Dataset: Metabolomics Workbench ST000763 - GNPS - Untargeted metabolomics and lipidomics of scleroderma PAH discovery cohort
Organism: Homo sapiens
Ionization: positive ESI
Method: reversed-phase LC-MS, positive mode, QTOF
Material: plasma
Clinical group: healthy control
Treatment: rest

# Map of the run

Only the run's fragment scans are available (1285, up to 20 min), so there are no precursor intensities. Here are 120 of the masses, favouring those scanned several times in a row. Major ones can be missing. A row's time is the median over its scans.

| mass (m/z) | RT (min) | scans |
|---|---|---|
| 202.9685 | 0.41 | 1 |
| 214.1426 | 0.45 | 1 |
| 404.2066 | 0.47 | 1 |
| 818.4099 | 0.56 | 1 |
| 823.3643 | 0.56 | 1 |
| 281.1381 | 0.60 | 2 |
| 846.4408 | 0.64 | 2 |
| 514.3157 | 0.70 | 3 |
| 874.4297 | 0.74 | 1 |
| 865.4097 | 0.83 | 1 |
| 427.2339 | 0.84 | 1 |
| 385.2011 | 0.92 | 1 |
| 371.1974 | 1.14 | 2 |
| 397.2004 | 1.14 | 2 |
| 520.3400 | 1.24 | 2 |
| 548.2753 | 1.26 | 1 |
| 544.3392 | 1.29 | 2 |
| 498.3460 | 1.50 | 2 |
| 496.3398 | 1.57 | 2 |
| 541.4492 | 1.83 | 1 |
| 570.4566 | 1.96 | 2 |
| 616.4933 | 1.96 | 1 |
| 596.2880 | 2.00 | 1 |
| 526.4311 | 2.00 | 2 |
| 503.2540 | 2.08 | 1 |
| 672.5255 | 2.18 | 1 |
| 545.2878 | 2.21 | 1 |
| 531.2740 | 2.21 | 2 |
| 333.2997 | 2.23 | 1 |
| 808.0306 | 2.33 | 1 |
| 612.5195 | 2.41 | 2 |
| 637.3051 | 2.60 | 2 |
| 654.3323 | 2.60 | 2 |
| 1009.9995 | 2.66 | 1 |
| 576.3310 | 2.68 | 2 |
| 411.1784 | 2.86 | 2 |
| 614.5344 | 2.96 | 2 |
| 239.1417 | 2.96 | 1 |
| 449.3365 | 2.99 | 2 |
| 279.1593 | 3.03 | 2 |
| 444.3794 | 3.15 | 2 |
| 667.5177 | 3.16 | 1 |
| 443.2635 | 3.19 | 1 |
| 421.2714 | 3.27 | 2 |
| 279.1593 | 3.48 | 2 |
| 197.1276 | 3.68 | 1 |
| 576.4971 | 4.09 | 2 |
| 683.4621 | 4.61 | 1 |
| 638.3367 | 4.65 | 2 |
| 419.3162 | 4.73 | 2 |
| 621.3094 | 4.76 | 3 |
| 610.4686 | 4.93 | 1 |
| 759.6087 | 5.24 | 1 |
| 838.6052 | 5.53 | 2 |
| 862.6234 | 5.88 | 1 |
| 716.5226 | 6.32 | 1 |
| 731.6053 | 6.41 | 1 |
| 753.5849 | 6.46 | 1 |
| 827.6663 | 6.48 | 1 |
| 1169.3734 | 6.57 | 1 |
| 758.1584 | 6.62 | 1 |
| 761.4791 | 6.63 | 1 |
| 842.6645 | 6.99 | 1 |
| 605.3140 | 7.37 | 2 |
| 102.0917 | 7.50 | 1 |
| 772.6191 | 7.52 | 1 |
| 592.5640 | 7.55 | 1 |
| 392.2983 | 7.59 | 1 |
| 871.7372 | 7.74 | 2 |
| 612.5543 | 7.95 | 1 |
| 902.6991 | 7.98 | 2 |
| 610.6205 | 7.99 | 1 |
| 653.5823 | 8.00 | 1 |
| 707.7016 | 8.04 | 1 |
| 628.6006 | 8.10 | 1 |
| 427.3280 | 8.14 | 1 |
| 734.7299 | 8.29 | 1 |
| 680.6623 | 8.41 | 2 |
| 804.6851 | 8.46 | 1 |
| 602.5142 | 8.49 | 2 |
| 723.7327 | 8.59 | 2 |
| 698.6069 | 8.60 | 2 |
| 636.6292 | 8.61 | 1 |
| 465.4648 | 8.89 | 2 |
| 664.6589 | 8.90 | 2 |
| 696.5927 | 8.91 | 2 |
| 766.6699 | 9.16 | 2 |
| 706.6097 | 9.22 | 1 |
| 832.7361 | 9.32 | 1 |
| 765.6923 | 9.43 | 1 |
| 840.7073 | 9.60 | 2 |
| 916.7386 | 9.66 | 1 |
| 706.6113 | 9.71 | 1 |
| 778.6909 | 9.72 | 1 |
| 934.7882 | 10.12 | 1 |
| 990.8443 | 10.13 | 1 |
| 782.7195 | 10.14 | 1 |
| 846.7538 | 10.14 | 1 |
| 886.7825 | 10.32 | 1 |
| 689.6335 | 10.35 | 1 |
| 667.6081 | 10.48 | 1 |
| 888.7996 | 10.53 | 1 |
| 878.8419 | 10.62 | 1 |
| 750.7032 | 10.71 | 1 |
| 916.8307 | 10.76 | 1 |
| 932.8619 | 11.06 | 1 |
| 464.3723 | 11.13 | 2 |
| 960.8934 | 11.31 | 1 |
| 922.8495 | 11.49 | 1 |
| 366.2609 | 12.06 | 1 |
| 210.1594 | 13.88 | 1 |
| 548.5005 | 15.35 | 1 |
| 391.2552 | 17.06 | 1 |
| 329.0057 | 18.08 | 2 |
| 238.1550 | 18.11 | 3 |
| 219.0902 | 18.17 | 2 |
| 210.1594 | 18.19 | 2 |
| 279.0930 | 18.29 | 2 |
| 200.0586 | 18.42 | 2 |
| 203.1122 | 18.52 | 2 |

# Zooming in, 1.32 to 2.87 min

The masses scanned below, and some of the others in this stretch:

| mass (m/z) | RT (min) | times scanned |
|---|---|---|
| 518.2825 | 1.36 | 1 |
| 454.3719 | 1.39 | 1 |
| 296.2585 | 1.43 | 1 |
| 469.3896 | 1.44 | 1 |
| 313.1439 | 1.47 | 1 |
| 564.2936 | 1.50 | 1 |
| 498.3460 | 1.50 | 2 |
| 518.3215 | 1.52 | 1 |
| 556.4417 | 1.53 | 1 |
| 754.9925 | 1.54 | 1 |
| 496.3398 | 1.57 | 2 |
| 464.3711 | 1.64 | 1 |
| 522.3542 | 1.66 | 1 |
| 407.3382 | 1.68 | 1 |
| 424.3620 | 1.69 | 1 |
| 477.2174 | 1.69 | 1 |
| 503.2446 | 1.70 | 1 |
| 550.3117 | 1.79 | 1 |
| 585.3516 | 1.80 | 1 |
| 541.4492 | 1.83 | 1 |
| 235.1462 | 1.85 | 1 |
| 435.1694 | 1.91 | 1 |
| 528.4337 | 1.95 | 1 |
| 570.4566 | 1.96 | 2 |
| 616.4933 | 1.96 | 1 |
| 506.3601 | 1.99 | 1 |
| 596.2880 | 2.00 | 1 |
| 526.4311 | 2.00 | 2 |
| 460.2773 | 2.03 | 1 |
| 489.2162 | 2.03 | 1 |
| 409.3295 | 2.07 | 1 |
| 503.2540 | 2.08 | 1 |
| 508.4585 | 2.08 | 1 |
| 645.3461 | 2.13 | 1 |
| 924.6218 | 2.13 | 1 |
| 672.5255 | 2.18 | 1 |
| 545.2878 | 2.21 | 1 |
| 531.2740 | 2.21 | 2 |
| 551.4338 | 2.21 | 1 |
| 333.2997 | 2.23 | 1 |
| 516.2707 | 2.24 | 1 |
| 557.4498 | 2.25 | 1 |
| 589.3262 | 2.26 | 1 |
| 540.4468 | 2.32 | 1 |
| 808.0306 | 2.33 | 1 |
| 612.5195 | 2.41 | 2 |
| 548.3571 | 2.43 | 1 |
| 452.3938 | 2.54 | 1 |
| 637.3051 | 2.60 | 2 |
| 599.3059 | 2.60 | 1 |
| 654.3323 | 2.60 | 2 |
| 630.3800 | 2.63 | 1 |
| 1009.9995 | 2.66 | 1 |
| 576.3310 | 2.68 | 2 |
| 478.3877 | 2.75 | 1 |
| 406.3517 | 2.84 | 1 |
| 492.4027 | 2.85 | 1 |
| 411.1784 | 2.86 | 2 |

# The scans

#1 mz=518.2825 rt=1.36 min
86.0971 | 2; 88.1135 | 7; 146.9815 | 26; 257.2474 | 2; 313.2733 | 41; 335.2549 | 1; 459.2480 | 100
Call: Tentative formulas, best first: C23H46NNaO8P+ 0.11.

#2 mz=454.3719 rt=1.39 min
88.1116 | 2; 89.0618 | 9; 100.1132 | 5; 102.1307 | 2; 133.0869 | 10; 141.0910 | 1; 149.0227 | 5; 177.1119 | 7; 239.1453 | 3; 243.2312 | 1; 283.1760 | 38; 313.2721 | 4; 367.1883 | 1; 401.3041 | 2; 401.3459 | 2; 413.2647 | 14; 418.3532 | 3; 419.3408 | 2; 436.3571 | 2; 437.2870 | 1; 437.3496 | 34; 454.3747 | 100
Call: [M+NH4]+ of C23H48O7; a weak lead is CCCCCCCCCCCOCCOCCOCCOCCOCCOCCO or something close to it.
Peaks: 454.3747 precursor; 437.3496 C23H49O7+; 418.3532 C23H48NO5+; 283.1760 C12H27O7+; 177.1119 C8H17O4+; 133.0869 C6H13O3+

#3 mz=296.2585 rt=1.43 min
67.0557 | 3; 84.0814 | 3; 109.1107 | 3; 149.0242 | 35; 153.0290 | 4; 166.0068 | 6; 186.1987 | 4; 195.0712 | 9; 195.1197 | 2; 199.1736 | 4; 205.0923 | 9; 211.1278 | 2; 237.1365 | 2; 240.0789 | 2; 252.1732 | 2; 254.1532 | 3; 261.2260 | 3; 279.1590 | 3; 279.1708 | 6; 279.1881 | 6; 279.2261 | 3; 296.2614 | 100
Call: By mass alone: 84.0814 C5H10N+.

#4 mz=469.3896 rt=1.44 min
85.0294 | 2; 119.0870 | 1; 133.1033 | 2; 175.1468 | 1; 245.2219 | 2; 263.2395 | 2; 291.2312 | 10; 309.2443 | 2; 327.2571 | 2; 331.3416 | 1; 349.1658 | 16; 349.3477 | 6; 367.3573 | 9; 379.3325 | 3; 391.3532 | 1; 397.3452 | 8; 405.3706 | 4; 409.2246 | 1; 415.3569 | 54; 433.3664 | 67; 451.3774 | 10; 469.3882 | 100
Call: C28H53O5+; most likely C28H52O5 as [M+H]+. No structure assigned.
Peaks: 469.3882 precursor; 451.3774 C28H51O4+; 433.3664 C28H49O3+; 415.3569 C28H47O2+; 397.3452 C28H45O+; 367.3573 C24H47O2+; 349.3477 C24H45O+

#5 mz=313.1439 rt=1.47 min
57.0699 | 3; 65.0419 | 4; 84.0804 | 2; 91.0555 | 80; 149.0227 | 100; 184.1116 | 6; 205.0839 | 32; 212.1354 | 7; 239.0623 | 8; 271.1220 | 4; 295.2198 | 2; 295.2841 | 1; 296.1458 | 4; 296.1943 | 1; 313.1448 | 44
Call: Tentative composition C19H21O4+. A better scan would help confirm this.

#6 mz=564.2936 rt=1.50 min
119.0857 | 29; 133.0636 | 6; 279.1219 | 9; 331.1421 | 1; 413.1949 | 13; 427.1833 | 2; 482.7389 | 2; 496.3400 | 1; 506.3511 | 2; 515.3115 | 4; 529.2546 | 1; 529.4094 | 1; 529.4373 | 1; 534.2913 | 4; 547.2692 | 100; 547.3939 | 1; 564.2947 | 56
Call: Tentative composition C33H42NO7+.
Peaks: 564.2947 precursor; 547.2692 C33H39O7+; 413.1949 C24H29O6+; 279.1219 C15H19O5+; 119.0857 C9H11+

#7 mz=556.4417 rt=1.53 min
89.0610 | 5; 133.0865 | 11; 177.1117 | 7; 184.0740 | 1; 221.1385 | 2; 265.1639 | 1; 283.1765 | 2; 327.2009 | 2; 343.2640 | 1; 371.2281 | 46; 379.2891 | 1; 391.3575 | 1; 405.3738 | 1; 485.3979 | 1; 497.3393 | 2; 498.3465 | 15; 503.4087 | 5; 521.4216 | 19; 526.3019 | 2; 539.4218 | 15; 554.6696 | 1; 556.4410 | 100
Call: [M+NH4]+ of C28H58O9; a weak lead is Octaethylene glycol monododecyl ether, CCCCCCCCCCCCOCCOCCOCCOCCOCCOCCOCCOCCO or something close to it.
Peaks: 556.4410 precursor; 371.2281 C16H35O9+; 327.2009 C14H31O8+; 221.1385 C10H21O5+; 177.1117 C8H17O4+; 133.0865 C6H13O3+

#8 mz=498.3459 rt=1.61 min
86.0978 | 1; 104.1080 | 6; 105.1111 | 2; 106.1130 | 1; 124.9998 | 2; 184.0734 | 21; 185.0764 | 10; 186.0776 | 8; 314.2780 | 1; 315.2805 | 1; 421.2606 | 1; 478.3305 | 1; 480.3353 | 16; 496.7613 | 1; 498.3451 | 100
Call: Composition C24H51NO7P+; not identified further. The selected precursor is its M+2 isotope peak.

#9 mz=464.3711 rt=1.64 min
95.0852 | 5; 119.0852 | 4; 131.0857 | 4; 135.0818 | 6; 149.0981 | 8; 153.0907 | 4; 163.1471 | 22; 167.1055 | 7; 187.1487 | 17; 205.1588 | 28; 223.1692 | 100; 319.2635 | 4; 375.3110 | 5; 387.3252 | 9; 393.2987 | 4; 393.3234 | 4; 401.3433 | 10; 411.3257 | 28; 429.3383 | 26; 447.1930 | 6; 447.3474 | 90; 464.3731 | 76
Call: C28H50NO4+; most likely C28H46O4 as [M+NH4]+. No structure assigned.
Peaks: 464.3731 precursor; 447.3474 C28H47O4+; 429.3383 C28H45O3+; 411.3257 C28H43O2+; 401.3433 C27H45O2+; 393.2987 C24H41O4+; 387.3252 C26H43O2+; 319.2635 C21H35O2+; 223.1692 C14H23O2+; 205.1588 C14H21O+; 187.1487 C14H19+; 131.0857 C10H11+; 119.0852 C9H11+; 95.0852 C7H11+

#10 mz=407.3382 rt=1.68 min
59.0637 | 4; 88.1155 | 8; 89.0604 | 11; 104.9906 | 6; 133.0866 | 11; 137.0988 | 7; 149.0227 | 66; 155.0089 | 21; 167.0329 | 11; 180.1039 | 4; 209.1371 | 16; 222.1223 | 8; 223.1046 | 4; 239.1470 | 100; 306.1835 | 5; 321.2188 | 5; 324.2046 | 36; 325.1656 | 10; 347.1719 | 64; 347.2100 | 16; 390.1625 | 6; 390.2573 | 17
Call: By mass alone: 133.0866 C6H13O3+, 89.0604 C4H9O2+.

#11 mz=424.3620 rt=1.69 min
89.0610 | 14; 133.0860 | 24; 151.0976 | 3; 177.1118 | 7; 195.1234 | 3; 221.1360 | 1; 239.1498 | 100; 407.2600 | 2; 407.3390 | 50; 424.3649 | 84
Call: Likely Laureth-5, CCCCCCCCCCCCOCCOCCOCCOCCOCCO or a close isomer (C22H46O6, [M+NH4]+).
Peaks: 424.3649 precursor; 407.3390 C22H47O6+; 239.1498 C10H23O6+

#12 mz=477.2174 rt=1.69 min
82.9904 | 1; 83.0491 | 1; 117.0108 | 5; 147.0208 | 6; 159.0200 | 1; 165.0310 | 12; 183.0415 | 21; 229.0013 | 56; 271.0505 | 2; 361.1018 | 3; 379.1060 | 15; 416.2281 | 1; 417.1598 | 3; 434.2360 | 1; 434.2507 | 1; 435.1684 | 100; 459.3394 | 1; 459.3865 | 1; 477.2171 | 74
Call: Tentative composition C22H39O7P2+.
Peaks: 477.2171 precursor; 435.1684 C19H33O7P2+; 379.1060 C15H25O7P2+; 165.0310 C5H10O4P+; 147.0208 C5H8O3P+

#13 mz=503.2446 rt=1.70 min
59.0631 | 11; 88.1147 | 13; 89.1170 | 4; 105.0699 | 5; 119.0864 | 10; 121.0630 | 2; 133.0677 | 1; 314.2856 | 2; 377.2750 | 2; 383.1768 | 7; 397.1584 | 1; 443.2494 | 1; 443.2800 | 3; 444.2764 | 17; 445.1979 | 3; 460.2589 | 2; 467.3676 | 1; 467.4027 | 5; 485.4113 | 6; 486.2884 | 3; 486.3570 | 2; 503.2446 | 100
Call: By mass alone: 119.0864 C9H11+, 105.0699 C8H9+.

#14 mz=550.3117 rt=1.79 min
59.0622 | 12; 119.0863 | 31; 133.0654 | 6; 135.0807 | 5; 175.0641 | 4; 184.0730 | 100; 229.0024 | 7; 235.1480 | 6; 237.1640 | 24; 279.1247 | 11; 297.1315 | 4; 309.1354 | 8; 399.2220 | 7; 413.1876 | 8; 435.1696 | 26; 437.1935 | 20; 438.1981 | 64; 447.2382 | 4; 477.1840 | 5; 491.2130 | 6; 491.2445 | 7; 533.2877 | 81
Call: Precursor ion composition C23H45ClN7O6+; no structure assigned.
Peaks: 533.2877 C23H42ClN6O6+; 447.2382 C20H36ClN4O5+; 438.1981 C16H31ClN6O6+•; 437.1935 C16H30ClN6O6+; 237.1640 C18H21+; 235.1480 C18H19+; 175.0641 C7H12ClN2O+; 135.0807 C9H11O+; 133.0654 C9H9O+; 119.0863 C9H11+

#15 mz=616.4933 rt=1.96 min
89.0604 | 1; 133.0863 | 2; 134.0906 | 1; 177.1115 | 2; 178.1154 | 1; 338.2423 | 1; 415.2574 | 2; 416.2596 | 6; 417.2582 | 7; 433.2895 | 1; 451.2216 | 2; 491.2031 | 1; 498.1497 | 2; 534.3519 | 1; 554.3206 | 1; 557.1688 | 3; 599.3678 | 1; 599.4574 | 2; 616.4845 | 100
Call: By mass alone: 133.0863 C6H13O3+, 89.0604 C4H9O2+. Possible markers: 133.0863 (polyethylene glycol unit).

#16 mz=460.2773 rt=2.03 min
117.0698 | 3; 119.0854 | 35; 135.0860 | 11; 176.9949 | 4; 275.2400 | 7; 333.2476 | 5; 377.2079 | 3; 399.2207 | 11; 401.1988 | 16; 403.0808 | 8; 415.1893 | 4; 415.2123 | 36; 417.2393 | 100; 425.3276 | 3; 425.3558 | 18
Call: By mass alone: 119.0854 C9H11+. Tentative formulas, best first: C21H44NNaO6P+ 0.10.

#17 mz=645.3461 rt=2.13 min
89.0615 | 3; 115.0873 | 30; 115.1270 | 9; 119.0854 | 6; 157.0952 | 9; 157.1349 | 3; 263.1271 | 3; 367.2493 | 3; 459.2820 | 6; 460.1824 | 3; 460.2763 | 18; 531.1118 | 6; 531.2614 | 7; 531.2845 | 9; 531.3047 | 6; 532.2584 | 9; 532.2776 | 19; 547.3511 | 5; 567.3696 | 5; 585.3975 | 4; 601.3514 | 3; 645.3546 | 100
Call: By mass alone: 119.0854 C9H11+, 115.0873 C5H11N2O+.

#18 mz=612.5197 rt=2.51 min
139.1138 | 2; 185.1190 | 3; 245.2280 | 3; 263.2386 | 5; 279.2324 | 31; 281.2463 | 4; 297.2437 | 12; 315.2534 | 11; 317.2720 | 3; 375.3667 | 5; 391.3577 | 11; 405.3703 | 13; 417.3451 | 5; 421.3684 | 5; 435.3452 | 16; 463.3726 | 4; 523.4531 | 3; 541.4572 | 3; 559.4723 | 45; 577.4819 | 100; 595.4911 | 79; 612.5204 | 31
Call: C36H70NO6+; most likely C36H66O6 as [M+NH4]+. No structure assigned.
Peaks: 612.5204 precursor; 577.4819 C36H65O5+; 559.4723 C36H63O4+; 421.3684 C27H49O3+; 391.3577 C26H47O2+; 315.2534 C18H35O4+; 297.2437 C18H33O3+; 279.2324 C18H31O2+; 263.2386 C18H31O+

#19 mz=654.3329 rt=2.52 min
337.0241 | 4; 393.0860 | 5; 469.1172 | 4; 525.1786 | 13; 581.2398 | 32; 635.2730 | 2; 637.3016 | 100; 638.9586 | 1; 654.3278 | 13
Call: Tentative composition C33H54NO8P2+. A better scan would help confirm this.

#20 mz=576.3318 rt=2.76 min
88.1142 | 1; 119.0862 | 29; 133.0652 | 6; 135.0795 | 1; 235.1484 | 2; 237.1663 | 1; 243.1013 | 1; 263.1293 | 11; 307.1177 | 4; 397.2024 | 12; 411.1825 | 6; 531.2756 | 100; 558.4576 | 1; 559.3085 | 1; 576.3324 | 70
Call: Losses from the precursor: C2H7N to 531.2756. Tentative formulas, best first: C35H46NO6+ 0.77. Under C35H46NO6+: assigned product ions: 531.2756 C33H39O6+, 411.1825 C24H27O6+, 397.2024 C24H29O5+, 307.1177 C16H19O6+, 263.1293 C15H19O4+, 133.0652 C9H9O+, 119.0862 C9H11+.

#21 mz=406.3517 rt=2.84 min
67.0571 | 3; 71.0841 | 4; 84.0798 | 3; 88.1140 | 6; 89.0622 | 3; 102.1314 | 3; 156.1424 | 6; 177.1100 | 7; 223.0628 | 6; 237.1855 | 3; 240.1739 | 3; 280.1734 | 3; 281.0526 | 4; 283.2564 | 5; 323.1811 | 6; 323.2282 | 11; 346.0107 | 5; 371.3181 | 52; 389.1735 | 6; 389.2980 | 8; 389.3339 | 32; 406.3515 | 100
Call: Tentative composition C22H48NO5+. This ion alone may not settle the call.

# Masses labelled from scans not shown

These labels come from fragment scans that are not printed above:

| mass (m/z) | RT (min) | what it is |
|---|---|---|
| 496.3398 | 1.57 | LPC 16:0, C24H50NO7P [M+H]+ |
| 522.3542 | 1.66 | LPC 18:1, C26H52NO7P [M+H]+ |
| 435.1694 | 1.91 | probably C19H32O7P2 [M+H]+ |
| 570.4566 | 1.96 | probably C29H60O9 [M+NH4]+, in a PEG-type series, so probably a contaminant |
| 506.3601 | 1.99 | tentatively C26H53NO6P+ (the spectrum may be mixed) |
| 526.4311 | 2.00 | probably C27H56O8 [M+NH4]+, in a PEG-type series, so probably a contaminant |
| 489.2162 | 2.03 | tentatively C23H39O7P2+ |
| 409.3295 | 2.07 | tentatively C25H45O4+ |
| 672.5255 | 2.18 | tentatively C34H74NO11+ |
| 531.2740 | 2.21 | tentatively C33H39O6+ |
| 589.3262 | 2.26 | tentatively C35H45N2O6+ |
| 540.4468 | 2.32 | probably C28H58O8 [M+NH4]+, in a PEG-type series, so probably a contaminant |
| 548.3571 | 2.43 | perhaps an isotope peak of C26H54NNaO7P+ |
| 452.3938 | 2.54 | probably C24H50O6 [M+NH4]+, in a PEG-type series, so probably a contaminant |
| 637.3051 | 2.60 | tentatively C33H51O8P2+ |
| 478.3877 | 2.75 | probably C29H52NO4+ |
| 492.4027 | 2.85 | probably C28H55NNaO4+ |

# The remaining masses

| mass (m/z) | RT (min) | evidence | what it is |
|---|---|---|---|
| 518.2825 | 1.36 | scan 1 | not assigned |
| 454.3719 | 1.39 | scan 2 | tentatively CCCCCCCCCCCOCCOCCOCCOCCOCCOCCO or an isomer, C23H48O7 [M+NH4]+, usually a lab contaminant |
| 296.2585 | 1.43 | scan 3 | not assigned |
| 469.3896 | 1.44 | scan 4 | probably C28H52O5 [M+H]+ |
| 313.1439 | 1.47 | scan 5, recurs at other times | tentatively C19H21O4+ (perhaps background, or a peak's tail) |
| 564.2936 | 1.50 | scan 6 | tentatively C33H42NO7+ |
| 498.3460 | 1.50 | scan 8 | perhaps an isotope peak of C24H51NO7P+ |
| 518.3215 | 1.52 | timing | probably [M+Na]+ of the molecule that gives 496.3398 (LPC 16:0) |
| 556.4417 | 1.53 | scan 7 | tentatively Octaethylene glycol monododecyl ether or an isomer, C28H58O9 [M+NH4]+, usually a lab contaminant |
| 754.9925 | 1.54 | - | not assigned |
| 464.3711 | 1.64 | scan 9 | probably C28H46O4 [M+NH4]+ |
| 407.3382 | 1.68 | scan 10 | not assigned |
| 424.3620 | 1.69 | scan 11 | likely Laureth-5 or an isomer, C22H46O6 [M+NH4]+, usually a lab contaminant |
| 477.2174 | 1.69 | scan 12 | tentatively C22H39O7P2+ |
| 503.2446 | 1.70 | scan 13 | not assigned |
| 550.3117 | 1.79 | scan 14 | C23H45ClN7O6+ |
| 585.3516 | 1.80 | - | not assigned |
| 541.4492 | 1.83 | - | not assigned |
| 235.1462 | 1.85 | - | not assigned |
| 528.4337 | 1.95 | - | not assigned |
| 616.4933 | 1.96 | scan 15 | not assigned |
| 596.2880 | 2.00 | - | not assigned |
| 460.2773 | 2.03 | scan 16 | not assigned |
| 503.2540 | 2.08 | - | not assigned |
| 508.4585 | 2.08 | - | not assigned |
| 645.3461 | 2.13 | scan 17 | not assigned |
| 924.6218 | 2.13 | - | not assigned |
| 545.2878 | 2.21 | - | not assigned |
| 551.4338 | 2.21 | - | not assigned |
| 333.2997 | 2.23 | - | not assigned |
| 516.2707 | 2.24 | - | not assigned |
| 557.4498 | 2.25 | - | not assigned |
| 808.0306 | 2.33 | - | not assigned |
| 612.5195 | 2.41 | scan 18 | probably C36H66O6 [M+NH4]+ |
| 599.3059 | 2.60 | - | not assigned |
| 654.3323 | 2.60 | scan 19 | tentatively C33H54NO8P2+ |
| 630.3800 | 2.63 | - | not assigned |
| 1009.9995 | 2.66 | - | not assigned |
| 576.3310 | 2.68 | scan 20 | not assigned |
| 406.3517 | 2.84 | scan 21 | tentatively C22H48NO5+ |
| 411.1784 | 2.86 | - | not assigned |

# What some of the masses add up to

- At 1.57 min, 2 masses probably come from one molecule, LPC 16:0 (C24H50NO7P): 496.3398 [M+H]+ and 518.3215 [M+Na]+.